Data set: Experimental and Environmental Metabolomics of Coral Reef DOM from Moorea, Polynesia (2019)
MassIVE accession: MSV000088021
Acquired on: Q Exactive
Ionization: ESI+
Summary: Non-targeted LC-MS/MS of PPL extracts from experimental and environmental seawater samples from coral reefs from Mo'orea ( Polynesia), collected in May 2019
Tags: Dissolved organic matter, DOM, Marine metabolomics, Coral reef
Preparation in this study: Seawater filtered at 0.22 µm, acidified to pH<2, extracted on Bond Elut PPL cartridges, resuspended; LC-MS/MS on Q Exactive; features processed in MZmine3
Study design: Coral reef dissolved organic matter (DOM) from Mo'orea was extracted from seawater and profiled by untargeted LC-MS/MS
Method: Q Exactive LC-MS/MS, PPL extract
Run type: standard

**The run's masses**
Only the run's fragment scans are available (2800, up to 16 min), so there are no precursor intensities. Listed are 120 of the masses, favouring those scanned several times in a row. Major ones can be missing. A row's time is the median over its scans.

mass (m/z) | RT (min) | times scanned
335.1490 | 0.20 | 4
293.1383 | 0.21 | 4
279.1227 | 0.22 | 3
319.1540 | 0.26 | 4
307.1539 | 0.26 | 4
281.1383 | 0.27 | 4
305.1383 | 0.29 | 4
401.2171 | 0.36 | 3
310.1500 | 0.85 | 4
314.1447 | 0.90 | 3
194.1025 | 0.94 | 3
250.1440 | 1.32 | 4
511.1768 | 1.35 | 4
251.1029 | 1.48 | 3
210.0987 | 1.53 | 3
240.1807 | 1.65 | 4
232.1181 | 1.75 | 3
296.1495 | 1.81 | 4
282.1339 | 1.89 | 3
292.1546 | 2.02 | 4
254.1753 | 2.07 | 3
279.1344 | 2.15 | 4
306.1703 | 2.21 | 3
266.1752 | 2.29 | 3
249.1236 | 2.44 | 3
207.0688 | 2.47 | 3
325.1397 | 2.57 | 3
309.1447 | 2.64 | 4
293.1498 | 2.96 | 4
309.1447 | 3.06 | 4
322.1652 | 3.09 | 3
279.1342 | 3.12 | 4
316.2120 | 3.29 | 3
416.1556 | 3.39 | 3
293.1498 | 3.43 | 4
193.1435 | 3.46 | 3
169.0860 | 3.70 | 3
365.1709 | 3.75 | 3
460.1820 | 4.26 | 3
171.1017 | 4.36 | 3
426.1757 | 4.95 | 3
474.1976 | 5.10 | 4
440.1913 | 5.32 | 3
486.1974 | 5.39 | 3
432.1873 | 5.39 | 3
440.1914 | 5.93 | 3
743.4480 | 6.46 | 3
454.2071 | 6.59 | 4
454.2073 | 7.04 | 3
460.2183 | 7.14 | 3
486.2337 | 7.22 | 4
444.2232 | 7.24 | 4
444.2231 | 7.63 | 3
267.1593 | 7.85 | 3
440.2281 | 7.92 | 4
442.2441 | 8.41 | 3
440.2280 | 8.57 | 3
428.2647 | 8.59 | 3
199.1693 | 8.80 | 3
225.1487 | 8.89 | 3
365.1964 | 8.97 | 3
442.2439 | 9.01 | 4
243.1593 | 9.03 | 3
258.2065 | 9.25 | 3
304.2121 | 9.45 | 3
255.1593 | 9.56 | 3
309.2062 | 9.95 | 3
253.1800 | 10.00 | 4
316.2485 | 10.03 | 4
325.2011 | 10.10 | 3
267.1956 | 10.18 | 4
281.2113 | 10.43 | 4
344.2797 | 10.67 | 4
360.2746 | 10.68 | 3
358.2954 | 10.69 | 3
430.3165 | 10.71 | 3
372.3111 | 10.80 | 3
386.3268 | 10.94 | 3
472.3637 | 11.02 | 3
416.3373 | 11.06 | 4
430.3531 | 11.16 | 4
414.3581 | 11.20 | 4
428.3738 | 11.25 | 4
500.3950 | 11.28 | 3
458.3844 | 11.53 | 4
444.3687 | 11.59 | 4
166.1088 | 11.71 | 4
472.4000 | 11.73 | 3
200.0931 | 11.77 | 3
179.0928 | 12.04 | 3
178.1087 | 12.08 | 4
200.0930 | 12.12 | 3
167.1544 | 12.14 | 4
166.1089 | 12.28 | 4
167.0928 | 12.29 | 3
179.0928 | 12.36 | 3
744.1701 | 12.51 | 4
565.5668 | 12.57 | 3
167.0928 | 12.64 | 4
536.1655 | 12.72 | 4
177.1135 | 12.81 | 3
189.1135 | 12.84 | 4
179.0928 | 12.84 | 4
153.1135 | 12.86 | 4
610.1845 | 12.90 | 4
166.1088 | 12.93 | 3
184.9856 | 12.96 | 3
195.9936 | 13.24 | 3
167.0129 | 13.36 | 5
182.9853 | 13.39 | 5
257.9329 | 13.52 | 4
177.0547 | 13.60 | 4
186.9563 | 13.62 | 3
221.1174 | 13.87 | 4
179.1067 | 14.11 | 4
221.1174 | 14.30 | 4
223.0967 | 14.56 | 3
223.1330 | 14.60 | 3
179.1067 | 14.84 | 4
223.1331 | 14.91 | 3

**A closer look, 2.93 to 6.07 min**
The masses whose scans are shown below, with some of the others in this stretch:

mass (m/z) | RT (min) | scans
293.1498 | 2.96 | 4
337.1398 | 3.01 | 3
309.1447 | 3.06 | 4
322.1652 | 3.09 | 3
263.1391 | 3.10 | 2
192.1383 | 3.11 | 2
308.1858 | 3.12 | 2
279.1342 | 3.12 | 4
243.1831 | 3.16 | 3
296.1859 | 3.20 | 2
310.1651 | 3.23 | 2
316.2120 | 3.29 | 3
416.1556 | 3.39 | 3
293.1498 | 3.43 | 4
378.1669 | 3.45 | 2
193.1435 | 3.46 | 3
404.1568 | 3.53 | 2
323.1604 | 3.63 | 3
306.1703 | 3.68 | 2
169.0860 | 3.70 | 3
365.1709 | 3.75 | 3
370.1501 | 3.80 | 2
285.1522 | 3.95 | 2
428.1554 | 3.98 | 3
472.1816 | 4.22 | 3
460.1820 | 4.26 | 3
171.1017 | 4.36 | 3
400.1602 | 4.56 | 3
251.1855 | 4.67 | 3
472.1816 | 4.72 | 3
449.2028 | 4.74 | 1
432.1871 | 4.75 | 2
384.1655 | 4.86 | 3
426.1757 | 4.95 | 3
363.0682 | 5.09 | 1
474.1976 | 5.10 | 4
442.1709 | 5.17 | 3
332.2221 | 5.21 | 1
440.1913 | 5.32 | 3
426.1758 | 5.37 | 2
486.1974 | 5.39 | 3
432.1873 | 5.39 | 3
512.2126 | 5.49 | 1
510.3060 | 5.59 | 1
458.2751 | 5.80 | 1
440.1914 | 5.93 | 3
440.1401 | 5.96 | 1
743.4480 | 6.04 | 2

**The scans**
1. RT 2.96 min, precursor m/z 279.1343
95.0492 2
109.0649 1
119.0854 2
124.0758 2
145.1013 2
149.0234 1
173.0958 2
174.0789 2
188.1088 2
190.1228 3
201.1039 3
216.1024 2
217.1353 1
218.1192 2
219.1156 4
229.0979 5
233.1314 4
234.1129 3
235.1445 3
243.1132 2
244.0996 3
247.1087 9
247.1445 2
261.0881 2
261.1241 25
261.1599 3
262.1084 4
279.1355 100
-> Composition C14H19N2O4+; not identified further. Estimated probability 0.91.
Peaks: 279.1355: C14H19N2O4+ (precursor); 262.1084: C14H16NO4+; 261.1241: C14H17N2O3+; 247.1087: C13H15N2O3+; 243.1132: C14H15N2O2+; 235.1445: C13H19N2O2+; 234.1129: C13H16NO3+; 229.0979: C13H13N2O2+; 216.1024: C13H14NO2+; 190.1228: C12H16NO+; 173.0958: C12H13O+; 149.0234: C8H5O3+; 145.1013: C11H13+; 124.0758: C7H10NO+; 119.0854: C9H11+; 109.0649: C7H9O+; 95.0492: C6H7O+

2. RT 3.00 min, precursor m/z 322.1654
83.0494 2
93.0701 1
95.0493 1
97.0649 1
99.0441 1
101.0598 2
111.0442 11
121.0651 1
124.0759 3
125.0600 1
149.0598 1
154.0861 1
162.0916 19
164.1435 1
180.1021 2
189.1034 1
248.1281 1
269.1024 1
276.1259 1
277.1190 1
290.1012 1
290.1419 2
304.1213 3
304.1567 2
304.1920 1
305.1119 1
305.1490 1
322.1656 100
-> Composition C17H24NO5+; not identified further. Estimated probability 0.97.
Peaks: 322.1656: C17H24NO5+ (precursor); 248.1281: C14H18NO3+; 180.1021: C10H14NO2+; 164.1435: C11H18N+; 162.0916: C10H12NO+; 154.0861: C8H12NO2+; 149.0598: C9H9O2+; 125.0600: C7H9O2+; 124.0759: C7H10NO+; 121.0651: C8H9O+; 111.0442: C6H7O2+; 101.0598: C5H9O2+; 99.0441: C5H7O2+; 97.0649: C6H9O+; 95.0493: C6H7O+; 93.0701: C7H9+; 83.0494: C5H7O+

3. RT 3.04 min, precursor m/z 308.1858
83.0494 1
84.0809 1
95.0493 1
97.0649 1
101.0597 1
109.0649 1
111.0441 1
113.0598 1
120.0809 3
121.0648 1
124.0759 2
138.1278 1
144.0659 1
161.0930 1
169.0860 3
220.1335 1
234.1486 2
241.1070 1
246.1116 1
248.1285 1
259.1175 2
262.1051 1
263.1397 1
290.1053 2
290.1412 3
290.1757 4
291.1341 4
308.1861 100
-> Best ion formula, uncertain: C17H26NO4+. Estimated probability 0.57.
Peaks: 308.1861: C17H26NO4+ (precursor); 290.1757: C17H24NO3+; 248.1285: C14H18NO3+; 234.1486: C14H20NO2+; 220.1335: C13H18NO2+; 169.0860: C9H13O3+; 144.0659: C6H10NO3+; 138.1278: C9H16N+; 124.0759: C7H10NO+; 121.0648: C8H9O+; 120.0809: C8H10N+; 113.0598: C6H9O2+; 111.0441: C6H7O2+; 109.0649: C7H9O+; 101.0597: C5H9O2+; 97.0649: C6H9O+; 95.0493: C6H7O+; 84.0809: C5H10N+; 83.0494: C5H7O+

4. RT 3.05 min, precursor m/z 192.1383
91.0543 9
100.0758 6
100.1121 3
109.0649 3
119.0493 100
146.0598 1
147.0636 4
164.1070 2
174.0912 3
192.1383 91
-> Composition C12H18NO+; not identified further. Estimated probability 1.00. Class: Benzene and substituted derivatives.
Peaks: 192.1383: C12H18NO+ (precursor); 119.0493: C8H7O+; 100.0758: C5H10NO+; 91.0543: C7H7+

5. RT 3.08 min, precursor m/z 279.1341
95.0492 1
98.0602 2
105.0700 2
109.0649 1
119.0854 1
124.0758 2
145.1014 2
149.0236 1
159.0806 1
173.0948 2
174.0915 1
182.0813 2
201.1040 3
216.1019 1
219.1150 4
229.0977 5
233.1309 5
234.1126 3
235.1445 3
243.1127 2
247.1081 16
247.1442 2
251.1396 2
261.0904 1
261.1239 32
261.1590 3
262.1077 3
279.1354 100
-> Composition C14H19N2O4+; not identified further. Estimated probability 0.91.
Peaks: 279.1354: C14H19N2O4+ (precursor); 262.1077: C14H16NO4+; 261.1239: C14H17N2O3+; 251.1396: C13H19N2O3+; 247.1081: C13H15N2O3+; 243.1127: C14H15N2O2+; 235.1445: C13H19N2O2+; 234.1126: C13H16NO3+; 229.0977: C13H13N2O2+; 216.1019: C13H14NO2+; 182.0813: C9H12NO3+; 174.0915: C11H12NO+; 159.0806: C11H11O+; 149.0236: C8H5O3+; 145.1014: C11H13+; 124.0758: C7H10NO+; 119.0854: C9H11+; 109.0649: C7H9O+; 105.0700: C8H9+; 98.0602: C5H8NO+; 95.0492: C6H7O+

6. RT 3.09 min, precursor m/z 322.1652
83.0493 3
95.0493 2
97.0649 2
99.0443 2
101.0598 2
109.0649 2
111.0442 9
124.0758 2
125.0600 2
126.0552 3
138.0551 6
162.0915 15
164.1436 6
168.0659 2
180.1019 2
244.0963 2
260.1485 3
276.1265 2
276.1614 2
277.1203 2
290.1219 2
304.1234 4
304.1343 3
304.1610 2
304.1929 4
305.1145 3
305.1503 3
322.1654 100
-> Composition C17H24NO5+; not identified further. Estimated probability 0.99.
Peaks: 322.1654: C17H24NO5+ (precursor); 244.0963: C14H14NO3+; 180.1019: C10H14NO2+; 168.0659: C8H10NO3+; 164.1436: C11H18N+; 162.0915: C10H12NO+; 138.0551: C7H8NO2+; 126.0552: C6H8NO2+; 125.0600: C7H9O2+; 124.0758: C7H10NO+; 111.0442: C6H7O2+; 109.0649: C7H9O+; 101.0598: C5H9O2+; 99.0443: C5H7O2+; 97.0649: C6H9O+; 95.0493: C6H7O+; 83.0493: C5H7O+

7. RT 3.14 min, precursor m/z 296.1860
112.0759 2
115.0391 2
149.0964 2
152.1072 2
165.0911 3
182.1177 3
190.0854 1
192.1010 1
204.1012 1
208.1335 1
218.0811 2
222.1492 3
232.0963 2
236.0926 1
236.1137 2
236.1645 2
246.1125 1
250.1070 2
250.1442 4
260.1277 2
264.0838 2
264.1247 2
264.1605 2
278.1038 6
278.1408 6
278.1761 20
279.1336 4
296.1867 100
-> Composition C16H26NO4+; not identified further. Estimated probability 0.91.
Peaks: 296.1867: C16H26NO4+ (precursor); 278.1761: C16H24NO3+; 264.1605: C15H22NO3+; 250.1442: C14H20NO3+; 236.1645: C14H22NO2+; 222.1492: C13H20NO2+; 208.1335: C12H18NO2+; 182.1177: C10H16NO2+; 165.0911: C10H13O2+; 152.1072: C9H14NO+; 149.0964: C10H13O+; 115.0391: C5H7O3+; 112.0759: C6H10NO+

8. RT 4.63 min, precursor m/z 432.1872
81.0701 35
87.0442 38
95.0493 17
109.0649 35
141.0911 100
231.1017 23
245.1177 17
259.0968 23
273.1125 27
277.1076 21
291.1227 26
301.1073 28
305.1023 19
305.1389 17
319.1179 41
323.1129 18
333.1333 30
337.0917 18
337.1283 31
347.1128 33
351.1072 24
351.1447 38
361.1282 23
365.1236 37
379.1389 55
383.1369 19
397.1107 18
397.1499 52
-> Best ion formula, uncertain: C19H30NO10+. Estimated probability 0.56.
Peaks: 397.1499: C19H25O9+; 379.1389: C19H23O8+; 365.1236: C18H21O8+; 361.1282: C19H21O7+; 351.1447: C18H23O7+; 351.1072: C17H19O8+; 347.1128: C18H19O7+; 337.1283: C17H21O7+; 337.0917: C16H17O8+; 333.1333: C18H21O6+; 323.1129: C16H19O7+; 319.1179: C17H19O6+; 305.1389: C17H21O5+; 305.1023: C16H17O6+; 301.1073: C17H17O5+; 291.1227: C16H19O5+; 273.1125: C16H17O4+; 231.1017: C14H15O3+; 141.0911: C8H13O2+; 109.0649: C7H9O+; 95.0493: C6H7O+; 87.0442: C4H7O2+; 81.0701: C6H9+

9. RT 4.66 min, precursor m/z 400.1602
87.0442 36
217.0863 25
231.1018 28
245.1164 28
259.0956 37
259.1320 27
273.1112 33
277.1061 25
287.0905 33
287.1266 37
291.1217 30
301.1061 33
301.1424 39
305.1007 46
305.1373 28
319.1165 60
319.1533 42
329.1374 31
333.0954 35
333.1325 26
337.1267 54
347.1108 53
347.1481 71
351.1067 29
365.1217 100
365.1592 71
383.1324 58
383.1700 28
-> Composition C18H26NO9+; not identified further. A better scan would help confirm this.

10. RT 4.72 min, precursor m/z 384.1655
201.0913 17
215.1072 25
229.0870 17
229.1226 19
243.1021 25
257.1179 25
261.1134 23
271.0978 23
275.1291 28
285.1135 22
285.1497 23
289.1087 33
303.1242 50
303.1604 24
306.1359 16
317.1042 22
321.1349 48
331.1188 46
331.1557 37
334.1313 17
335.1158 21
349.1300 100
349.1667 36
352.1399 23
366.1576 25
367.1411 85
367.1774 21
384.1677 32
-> Composition C18H26NO8+; not identified further.

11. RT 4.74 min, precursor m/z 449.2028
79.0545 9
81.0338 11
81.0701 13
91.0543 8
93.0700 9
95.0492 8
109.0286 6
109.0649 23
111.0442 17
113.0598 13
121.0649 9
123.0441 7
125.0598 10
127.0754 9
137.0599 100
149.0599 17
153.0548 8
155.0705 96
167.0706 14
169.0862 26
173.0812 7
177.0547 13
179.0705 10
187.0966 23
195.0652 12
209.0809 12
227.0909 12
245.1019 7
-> C20H33O11+; most likely C20H32O11 as [M+H]+. No structure assigned. Estimated probability 0.75.
Peaks: 245.1019: C11H17O6+; 227.0909: C11H15O5+; 209.0809: C11H13O4+; 195.0652: C10H11O4+; 187.0966: C9H15O4+; 179.0705: C10H11O3+; 177.0547: C10H9O3+; 173.0812: C8H13O4+; 169.0862: C9H13O3+; 167.0706: C9H11O3+; 155.0705: C8H11O3+; 153.0548: C8H9O3+; 149.0599: C9H9O2+; 137.0599: C8H9O2+; 127.0754: C7H11O2+; 125.0598: C7H9O2+; 123.0441: C7H7O2+; 121.0649: C8H9O+; 113.0598: C6H9O2+; 111.0442: C6H7O2+; 109.0649: C7H9O+; 109.0286: C6H5O2+; 95.0492: C6H7O+; 93.0700: C7H9+; 91.0543: C7H7+; 81.0701: C6H9+; 81.0338: C5H5O+; 79.0545: C6H7+

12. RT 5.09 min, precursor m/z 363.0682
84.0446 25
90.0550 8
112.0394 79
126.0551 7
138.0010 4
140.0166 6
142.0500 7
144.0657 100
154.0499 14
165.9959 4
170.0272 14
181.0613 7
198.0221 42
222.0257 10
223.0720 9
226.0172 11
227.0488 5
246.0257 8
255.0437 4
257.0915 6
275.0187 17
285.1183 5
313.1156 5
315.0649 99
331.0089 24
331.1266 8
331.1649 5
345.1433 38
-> C13H19N2O6S2+; most likely C13H18N2O6S2 as [M+H]+. No structure assigned. Estimated probability 0.86.
Peaks: 315.0649: C12H15N2O6S+; 255.0437: C10H11N2O4S+; 246.0257: C9H12NO3S2+; 227.0488: C9H11N2O3S+; 226.0172: C9H8NO4S+; 223.0720: C10H11N2O4+; 222.0257: C7H12NO3S2+; 198.0221: C8H8NO3S+; 181.0613: C8H9N2O3+; 170.0272: C7H8NO2S+; 165.9959: C7H4NO2S+; 154.0499: C7H8NO3+; 144.0657: C6H10NO3+; 142.0500: C6H8NO3+; 140.0166: C6H6NOS+; 138.0010: C6H4NOS+; 126.0551: C6H8NO2+; 112.0394: C5H6NO2+; 90.0550: C3H8NO2+; 84.0446: C4H6NO+

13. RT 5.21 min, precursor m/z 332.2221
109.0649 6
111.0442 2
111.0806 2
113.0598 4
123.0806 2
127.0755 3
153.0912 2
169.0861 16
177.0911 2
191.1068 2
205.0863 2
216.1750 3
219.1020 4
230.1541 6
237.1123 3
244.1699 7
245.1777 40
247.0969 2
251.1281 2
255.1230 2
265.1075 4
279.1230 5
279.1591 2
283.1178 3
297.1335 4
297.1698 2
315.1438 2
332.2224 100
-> Best ion formula, uncertain: C20H30NO3+. Estimated probability 0.88.
Peaks: 332.2224: C20H30NO3+ (precursor); 245.1777: C16H23NO+•; 244.1699: C16H22NO+; 230.1541: C15H20NO+; 219.1020: C13H15O3+; 216.1750: C15H22N+; 205.0863: C12H13O3+; 191.1068: C12H15O2+; 177.0911: C11H13O2+; 169.0861: C9H13O3+; 153.0912: C9H13O2+; 127.0755: C7H11O2+; 123.0806: C8H11O+; 113.0598: C6H9O2+; 111.0806: C7H11O+; 111.0442: C6H7O2+; 109.0649: C7H9O+

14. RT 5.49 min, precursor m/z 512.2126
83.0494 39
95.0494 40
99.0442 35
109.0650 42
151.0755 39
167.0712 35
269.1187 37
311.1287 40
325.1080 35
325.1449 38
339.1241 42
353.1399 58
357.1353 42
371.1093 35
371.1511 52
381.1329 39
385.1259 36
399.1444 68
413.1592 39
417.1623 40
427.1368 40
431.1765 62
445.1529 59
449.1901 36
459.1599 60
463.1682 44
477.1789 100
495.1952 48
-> Best ion formula, uncertain: C24H34NO11+.

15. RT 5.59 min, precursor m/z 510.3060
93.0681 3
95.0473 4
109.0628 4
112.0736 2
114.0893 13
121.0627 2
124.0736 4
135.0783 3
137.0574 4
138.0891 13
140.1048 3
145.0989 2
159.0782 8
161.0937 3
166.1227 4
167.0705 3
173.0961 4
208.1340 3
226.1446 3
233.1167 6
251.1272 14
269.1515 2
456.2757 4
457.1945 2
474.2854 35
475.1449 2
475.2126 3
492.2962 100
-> C27H44NO8+; most likely C27H43NO8 as [M+H]+. No structure assigned. Estimated probability 0.78.
Peaks: 492.2962: C27H42NO7+; 474.2854: C27H40NO6+; 251.1272: C14H19O4+; 233.1167: C14H17O3+; 173.0961: C12H13O+; 166.1227: C10H16NO+

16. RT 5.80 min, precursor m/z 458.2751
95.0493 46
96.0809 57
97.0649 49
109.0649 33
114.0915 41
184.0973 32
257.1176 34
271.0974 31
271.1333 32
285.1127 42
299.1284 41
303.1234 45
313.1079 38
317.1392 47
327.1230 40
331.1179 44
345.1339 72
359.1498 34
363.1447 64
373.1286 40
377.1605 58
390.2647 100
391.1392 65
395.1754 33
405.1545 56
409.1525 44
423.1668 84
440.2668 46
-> Best ion formula, uncertain: C23H40NO8+. Much of the strong signal is not assigned to this ion.

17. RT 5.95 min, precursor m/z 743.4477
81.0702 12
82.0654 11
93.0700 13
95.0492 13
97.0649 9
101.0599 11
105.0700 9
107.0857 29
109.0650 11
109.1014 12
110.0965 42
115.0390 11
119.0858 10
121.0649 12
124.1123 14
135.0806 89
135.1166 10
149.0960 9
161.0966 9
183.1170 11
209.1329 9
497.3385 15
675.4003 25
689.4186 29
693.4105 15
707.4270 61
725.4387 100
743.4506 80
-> Best ion formula, uncertain: C41H63N2O10+. Estimated probability 0.67.
Peaks: 743.4506: C41H63N2O10+ (precursor); 725.4387: C41H61N2O9+; 707.4270: C41H59N2O8+; 693.4105: C40H57N2O8+; 689.4186: C41H57N2O7+; 675.4003: C40H55N2O7+; 497.3385: C30H45N2O4+; 209.1329: C16H17+; 183.1170: C14H15+; 161.0966: C11H13O+; 149.0960: C10H13O+; 135.1166: C10H15+; 135.0806: C9H11O+; 124.1123: C8H14N+; 121.0649: C8H9O+; 119.0858: C9H11+; 115.0390: C5H7O3+; 110.0965: C7H12N+; 109.1014: C8H13+; 109.0650: C7H9O+; 107.0857: C8H11+; 105.0700: C8H9+; 101.0599: C5H9O2+; 97.0649: C6H9O+; 95.0492: C6H7O+; 93.0700: C7H9+; 82.0654: C5H8N+; 81.0702: C6H9+

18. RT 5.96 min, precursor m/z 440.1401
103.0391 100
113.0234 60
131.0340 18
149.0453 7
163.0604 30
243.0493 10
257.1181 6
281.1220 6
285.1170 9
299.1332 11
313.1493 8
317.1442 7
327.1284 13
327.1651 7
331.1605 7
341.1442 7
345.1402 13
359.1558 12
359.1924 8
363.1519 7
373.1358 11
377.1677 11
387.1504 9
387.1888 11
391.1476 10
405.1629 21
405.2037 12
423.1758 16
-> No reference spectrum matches. Tentative formulas, best first: C16H26NO13+ 0.69. If C16H26NO13+: assigned ions: 341.1442 C13H25O10+, 327.1284 C12H23O10+, 299.1332 C11H23O9+, 243.0493 C10H11O7+, 163.0604 C6H11O5+, 149.0453 C5H9O5+, 131.0340 C5H7O4+, 113.0234 C5H5O3+, 103.0391 C4H7O3+.

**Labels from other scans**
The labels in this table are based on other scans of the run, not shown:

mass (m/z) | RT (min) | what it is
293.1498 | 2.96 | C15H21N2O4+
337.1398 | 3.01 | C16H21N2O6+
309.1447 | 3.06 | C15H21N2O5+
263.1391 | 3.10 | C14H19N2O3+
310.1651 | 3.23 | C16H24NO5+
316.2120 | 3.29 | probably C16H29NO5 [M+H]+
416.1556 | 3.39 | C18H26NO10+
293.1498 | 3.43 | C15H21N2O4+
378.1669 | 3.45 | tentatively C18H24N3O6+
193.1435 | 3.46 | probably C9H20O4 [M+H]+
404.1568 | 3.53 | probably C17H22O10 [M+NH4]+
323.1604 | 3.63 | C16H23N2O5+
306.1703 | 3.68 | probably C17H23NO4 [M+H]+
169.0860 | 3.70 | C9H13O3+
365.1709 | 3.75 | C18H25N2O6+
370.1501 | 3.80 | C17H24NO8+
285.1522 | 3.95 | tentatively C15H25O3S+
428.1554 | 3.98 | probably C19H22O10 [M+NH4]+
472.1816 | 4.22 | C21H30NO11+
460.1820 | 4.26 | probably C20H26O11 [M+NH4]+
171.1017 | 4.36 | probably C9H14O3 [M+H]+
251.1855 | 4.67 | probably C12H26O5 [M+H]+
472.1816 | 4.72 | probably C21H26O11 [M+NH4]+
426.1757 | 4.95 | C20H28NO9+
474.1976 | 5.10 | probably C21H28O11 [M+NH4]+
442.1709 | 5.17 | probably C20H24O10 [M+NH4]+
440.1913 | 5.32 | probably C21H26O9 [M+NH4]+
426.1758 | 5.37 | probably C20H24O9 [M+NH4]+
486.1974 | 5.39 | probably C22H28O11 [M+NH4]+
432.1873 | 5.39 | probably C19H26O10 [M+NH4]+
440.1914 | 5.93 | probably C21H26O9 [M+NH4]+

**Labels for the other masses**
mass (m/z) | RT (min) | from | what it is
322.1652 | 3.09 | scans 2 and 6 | C17H24NO5+
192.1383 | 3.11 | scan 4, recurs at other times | C12H18NO+ (perhaps background, or a peak's tail)
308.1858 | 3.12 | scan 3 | tentatively C17H26NO4+
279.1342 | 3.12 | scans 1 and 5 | C14H19N2O4+
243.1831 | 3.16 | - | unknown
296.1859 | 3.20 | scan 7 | C16H26NO4+
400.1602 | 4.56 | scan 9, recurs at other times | probably C18H26NO9+ (perhaps background, or a peak's tail)
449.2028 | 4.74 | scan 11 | probably C20H32O11 [M+H]+
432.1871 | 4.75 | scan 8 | tentatively C19H30NO10+
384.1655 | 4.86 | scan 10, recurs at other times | probably C18H26NO8+ (perhaps background, or a peak's tail)
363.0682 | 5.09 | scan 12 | probably C13H18N2O6S2 [M+H]+
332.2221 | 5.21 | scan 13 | tentatively C20H30NO3+
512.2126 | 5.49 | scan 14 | tentatively C24H34NO11+
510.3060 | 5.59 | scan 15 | probably C27H43NO8 [M+H]+
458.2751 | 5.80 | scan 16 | tentatively C23H40NO8+ (the spectrum may be mixed)
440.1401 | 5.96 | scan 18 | unknown
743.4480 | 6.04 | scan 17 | tentatively C41H63N2O10+